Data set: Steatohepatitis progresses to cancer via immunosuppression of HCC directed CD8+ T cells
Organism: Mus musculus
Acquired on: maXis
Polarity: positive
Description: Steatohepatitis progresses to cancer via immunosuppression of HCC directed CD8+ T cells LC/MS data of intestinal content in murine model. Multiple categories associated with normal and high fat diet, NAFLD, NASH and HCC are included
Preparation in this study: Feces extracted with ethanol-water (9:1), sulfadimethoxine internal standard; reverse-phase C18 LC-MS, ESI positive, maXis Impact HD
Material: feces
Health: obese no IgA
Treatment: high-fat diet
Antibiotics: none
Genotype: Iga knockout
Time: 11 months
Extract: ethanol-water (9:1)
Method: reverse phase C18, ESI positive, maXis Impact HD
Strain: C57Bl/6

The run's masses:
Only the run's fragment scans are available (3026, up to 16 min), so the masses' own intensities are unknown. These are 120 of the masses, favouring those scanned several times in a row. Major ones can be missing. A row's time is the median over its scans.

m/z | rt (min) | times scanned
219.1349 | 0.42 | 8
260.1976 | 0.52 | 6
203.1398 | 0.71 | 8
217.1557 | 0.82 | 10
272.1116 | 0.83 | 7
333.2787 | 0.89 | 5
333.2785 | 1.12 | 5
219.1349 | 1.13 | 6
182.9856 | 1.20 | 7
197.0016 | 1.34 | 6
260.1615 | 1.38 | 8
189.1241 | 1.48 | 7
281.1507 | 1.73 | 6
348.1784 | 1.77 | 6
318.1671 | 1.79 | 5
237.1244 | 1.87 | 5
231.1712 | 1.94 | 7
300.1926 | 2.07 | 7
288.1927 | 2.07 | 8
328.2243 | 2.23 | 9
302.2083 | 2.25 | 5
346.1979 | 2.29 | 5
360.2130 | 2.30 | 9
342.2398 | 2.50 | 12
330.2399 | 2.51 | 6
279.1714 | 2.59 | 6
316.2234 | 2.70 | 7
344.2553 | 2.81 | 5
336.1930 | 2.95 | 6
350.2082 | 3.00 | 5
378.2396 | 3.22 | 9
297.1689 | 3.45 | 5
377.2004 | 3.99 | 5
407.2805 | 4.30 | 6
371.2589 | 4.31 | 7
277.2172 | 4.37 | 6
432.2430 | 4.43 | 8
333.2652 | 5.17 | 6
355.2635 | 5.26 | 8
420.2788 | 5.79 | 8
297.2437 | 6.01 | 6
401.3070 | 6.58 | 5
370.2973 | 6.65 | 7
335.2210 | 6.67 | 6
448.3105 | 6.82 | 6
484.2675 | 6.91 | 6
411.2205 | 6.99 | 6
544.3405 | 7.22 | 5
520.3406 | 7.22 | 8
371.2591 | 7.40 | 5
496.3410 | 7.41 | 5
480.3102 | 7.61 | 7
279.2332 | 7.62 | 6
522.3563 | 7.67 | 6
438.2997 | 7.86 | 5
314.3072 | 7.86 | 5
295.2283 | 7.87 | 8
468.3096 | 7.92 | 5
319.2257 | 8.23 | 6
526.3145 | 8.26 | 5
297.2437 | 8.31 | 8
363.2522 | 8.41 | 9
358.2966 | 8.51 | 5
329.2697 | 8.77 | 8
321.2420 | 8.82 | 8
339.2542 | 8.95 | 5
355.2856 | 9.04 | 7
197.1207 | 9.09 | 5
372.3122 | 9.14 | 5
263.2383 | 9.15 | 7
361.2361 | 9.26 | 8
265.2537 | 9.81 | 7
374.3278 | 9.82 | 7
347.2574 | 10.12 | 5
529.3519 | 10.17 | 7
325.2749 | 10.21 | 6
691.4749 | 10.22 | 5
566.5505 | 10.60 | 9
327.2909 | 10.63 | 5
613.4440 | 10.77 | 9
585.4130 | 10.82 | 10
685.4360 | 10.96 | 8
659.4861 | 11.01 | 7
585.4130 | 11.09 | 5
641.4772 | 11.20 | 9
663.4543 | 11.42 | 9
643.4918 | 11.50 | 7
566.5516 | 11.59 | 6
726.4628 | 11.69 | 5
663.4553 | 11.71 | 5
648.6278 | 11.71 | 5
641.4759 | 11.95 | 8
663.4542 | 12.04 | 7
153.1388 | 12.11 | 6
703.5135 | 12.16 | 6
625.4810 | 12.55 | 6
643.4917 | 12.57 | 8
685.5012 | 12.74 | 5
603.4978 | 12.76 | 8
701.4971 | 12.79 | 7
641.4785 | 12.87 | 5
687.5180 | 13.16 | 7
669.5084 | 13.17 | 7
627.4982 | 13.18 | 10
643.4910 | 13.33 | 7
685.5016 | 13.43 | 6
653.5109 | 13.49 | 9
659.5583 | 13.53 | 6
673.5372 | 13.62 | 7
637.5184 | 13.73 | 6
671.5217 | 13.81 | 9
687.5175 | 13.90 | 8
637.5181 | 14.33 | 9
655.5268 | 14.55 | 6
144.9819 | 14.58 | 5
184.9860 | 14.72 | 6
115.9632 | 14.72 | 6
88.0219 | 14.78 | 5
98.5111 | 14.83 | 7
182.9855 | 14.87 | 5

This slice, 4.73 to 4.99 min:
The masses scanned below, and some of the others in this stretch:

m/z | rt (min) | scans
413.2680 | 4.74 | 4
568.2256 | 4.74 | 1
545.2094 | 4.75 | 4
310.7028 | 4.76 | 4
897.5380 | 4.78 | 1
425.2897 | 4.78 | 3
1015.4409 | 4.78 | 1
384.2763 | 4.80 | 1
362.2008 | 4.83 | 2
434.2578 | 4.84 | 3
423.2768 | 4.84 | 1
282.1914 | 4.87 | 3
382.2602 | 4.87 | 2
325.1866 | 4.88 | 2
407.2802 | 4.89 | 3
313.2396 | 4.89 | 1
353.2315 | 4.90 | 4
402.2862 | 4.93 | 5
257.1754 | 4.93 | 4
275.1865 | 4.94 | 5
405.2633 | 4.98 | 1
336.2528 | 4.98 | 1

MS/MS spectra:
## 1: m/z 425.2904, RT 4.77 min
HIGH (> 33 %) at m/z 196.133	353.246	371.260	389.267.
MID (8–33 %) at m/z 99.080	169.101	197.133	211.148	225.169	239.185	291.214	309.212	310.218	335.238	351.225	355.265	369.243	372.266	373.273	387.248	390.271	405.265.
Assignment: Composition C24H41O6+; not identified further.

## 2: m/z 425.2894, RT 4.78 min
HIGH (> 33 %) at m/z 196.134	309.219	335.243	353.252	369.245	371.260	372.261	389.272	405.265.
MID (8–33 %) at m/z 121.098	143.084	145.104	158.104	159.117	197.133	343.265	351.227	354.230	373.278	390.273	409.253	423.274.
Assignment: Best ion formula, uncertain: C24H41O6+.

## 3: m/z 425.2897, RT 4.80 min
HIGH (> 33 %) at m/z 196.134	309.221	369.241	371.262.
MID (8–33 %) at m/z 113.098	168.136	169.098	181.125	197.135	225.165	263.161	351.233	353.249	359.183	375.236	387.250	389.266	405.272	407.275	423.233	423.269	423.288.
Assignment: Best ion formula, uncertain: C24H41O6+.

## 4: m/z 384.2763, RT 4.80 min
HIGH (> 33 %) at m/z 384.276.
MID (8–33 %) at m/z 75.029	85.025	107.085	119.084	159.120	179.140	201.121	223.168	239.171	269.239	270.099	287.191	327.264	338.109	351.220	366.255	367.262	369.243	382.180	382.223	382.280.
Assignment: Best ion formula, uncertain: C21H38NO5+.

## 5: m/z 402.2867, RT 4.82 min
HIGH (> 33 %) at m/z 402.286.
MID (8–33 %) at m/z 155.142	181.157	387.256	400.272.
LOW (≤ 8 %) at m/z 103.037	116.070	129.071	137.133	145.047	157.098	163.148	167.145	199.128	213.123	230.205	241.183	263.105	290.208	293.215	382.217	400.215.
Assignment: Best ion formula, uncertain: C21H40NO6+. A better scan would help confirm this.

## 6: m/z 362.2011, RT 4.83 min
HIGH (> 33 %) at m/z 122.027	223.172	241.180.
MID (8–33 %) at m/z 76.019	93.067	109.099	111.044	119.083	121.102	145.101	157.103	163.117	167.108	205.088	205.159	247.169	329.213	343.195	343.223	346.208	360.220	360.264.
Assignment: Best ion formula, uncertain: C17H32NO5S+.
Peak formulas, by exact mass:
- m/z 111.044 C6H7O2+
- m/z 121.102 C9H13+
- m/z 122.027 C3H8NO2S+
- m/z 145.101 C11H13+
- m/z 167.108 C10H15O2+
- m/z 205.159 C14H21O+
- m/z 241.180 C14H25O3+
- m/z 247.169 C16H23O2+
Structure candidates for C17H31NO5S [M+H]+, most likely first:
- O=C(O)CCCCCCCCCCCCC(=O)NC(CS)C(=O)O (in silico) 0.11
- other 0.89

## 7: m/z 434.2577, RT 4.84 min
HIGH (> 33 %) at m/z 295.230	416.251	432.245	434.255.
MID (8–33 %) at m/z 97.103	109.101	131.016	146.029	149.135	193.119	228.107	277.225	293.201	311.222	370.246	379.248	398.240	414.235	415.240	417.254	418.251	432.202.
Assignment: Low-mass fragments fit 109.101 C8H13+.

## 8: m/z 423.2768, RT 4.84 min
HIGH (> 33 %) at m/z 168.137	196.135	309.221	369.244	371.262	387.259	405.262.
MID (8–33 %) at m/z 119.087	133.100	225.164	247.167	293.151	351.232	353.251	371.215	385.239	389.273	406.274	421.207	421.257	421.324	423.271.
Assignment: Best ion formula, uncertain: C24H39O6+.

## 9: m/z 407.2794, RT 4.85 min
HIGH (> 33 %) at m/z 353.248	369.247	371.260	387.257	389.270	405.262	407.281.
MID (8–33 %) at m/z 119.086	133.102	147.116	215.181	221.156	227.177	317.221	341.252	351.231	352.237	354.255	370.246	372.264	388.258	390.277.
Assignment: C24H39O5+; most likely C24H38O5 as [M+H]+. No structure assigned.

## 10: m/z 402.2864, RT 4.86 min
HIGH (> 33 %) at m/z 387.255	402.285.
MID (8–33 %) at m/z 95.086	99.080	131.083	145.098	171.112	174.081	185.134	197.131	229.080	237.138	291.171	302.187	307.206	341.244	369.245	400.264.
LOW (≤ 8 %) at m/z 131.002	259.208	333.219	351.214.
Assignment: Best ion formula, uncertain: C21H40NO6+. A better scan would help confirm this. Some main peaks are unassigned, so the spectrum may be mixed.

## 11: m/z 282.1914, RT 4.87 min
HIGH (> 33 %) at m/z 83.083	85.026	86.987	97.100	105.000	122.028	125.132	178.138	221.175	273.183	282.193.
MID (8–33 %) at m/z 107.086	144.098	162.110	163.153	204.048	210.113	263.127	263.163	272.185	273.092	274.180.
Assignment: Low-mass fragments fit 97.100 C7H13+.

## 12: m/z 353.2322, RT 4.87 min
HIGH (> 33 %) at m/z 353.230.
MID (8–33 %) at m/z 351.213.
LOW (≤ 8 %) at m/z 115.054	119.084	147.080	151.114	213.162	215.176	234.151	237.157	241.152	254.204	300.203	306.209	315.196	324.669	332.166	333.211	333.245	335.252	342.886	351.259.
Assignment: Best ion formula, uncertain: C20H33O5+. A better scan would help confirm this.

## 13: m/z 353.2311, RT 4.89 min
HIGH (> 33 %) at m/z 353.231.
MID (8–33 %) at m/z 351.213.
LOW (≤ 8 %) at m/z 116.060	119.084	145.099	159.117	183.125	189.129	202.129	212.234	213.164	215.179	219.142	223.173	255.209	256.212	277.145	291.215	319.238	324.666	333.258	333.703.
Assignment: Best ion formula, uncertain: C20H33O5+. A better scan would help confirm this.

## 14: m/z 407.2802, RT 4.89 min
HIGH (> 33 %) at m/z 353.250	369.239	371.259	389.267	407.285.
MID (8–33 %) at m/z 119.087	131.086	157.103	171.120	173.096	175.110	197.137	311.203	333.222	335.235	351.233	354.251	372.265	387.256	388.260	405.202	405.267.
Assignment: Precursor loses 2 H2O to 371.259. Candidate ion formulas, none certain: C24H39O5+, score 0.91. Under C24H39O5+: assigned ions: 389.267 C24H37O4+, 371.259 C24H35O3+, 353.250 C24H33O2+, 335.235 C24H31O+, 173.096 C12H13O+, 131.086 C10H11+. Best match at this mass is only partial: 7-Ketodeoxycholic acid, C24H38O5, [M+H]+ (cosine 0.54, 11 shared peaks).

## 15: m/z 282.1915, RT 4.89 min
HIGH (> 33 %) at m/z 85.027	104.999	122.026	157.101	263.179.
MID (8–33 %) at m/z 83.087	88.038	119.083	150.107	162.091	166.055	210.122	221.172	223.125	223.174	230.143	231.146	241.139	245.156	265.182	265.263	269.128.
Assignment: Not annotated.

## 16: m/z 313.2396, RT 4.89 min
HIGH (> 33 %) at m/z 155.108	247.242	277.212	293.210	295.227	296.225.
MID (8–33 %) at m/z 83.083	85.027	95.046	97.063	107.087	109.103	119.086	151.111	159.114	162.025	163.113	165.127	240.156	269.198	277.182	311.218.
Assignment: Composition C18H33O4+; not identified further. A better scan would help confirm this. Some main peaks are unassigned, so the spectrum may be mixed.

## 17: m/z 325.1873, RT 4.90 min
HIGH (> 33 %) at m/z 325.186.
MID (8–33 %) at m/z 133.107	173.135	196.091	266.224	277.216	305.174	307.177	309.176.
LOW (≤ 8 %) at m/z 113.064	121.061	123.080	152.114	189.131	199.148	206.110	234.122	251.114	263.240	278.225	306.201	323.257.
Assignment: Precursor loses H2O to 307.177, C3H9NO2 to 234.122.

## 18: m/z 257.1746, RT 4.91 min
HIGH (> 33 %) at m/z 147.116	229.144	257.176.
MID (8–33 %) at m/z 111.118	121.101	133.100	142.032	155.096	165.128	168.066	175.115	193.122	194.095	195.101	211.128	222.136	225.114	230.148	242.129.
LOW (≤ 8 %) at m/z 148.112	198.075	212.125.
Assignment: Best ion formula, uncertain: C14H25O4+.
Peak formulas, by exact mass:
- m/z 111.118 C8H15+
- m/z 121.101 C9H13+
- m/z 133.100 C10H13+
- m/z 147.116 C11H15+
- m/z 165.128 C11H17O+ (loss of C3H8O3)
- m/z 193.122 C12H17O2+
- m/z 195.101 C11H15O3+
- m/z 229.144 C12H21O4+ (loss of C2H4)
- m/z 257.176 C14H25O4+ (precursor)
Structure candidates for C14H24O4 [M+H]+, most likely first:
- ethyl 5-heptyl-2-oxooxolane-3-carboxylate, CCCCCCCC1CC(C(=O)OCC)C(=O)O1 0.04
- CCOC(=O)C1C(C)(CC(C)C)OC(=O)C1(C)C 0.04
- ethyl 2,5,8-trimethyl-4,7-dioxononanoate, CCOC(=O)C(C)CC(=O)C(C)CC(=O)C(C)C 0.03
- other 0.89

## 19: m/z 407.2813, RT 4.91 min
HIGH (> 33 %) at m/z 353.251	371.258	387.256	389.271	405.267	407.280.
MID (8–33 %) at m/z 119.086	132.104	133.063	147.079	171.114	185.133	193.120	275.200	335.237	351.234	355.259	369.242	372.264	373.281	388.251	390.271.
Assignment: Composition C24H39O5+; not identified further. A better scan would help confirm this.

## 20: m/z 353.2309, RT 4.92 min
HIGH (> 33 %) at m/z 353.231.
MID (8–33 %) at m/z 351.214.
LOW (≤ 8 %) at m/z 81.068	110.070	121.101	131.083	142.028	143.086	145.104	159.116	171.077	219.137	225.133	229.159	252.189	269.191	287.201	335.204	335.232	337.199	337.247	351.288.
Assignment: Best ion formula, uncertain: C20H33O5+. A better scan would help confirm this.

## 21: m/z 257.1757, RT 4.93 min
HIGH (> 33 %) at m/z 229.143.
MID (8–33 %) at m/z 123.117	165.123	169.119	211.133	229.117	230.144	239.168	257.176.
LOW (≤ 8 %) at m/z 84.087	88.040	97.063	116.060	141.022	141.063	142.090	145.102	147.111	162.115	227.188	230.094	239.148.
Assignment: Best ion formula, uncertain: C14H25O4+.
Peak formulas, by exact mass:
- m/z 123.117 C9H15+
- m/z 145.102 C11H13+
- m/z 211.133 C12H19O3+ (loss of C2H6O)
- m/z 229.143 C12H21O4+ (loss of C2H4)
- m/z 257.176 C14H25O4+ (precursor)

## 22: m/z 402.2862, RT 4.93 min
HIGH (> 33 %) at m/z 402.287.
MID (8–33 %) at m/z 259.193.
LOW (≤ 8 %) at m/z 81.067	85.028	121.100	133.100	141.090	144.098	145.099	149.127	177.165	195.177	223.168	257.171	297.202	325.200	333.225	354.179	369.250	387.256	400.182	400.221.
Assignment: Best ion formula, uncertain: C21H40NO6+. This ion alone may not settle the call.

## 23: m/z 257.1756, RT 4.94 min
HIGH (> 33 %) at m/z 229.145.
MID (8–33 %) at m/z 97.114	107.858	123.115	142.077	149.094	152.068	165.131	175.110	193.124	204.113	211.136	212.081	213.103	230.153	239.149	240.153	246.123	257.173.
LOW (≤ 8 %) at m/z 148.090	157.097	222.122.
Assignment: Composition C14H25O4+; not identified further. A better scan would help confirm this.

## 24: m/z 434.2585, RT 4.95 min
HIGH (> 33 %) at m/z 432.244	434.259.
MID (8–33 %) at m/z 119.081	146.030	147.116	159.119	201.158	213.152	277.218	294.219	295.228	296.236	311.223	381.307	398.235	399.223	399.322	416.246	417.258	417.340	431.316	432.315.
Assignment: Precursor loses H2O to 416.246, 2 H2O to 398.235.

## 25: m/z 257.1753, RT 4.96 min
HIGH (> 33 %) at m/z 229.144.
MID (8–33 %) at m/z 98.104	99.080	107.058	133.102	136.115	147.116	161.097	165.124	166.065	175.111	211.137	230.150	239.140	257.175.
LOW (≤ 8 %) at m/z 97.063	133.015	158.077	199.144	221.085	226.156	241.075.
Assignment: Best ion formula, uncertain: C14H25O4+.
Peak formulas, by exact mass:
- m/z 99.080 C6H11O+
- m/z 133.102 C10H13+
- m/z 147.116 C11H15+
- m/z 161.097 C11H13O+
- m/z 175.111 C12H15O+
- m/z 229.144 C12H21O4+ (loss of C2H4)
- m/z 257.175 C14H25O4+ (precursor)

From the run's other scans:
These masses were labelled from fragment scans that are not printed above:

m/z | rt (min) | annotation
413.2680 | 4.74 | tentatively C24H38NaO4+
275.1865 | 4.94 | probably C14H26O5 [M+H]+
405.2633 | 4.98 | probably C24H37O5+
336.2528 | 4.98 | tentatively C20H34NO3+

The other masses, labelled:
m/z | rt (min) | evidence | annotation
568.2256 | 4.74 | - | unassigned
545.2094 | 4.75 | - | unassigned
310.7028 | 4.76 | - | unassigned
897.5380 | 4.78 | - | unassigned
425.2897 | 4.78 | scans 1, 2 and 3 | probably C24H41O6+
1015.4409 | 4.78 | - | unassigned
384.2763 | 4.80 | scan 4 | tentatively C21H38NO5+
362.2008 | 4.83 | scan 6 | tentatively C17H32NO5S+
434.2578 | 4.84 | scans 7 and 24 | unassigned
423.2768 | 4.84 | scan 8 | tentatively C24H39O6+
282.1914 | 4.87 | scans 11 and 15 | unassigned
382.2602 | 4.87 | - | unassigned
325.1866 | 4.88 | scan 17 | unassigned
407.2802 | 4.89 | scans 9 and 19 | probably C24H38O5 [M+H]+
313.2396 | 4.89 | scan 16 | probably C18H33O4+ (the spectrum may be mixed)
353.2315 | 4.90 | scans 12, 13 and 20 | tentatively C20H33O5+
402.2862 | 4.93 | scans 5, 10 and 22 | tentatively C21H40NO6+
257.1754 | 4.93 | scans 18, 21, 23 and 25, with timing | probably [M+H-H2O]+ of the molecule that gives 275.1865 (C14H26O5)

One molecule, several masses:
- At 4.94 min, 2 masses probably come from one molecule, C14H26O5: 275.1865 [M+H]+ and 257.1754 [M+H-H2O]+.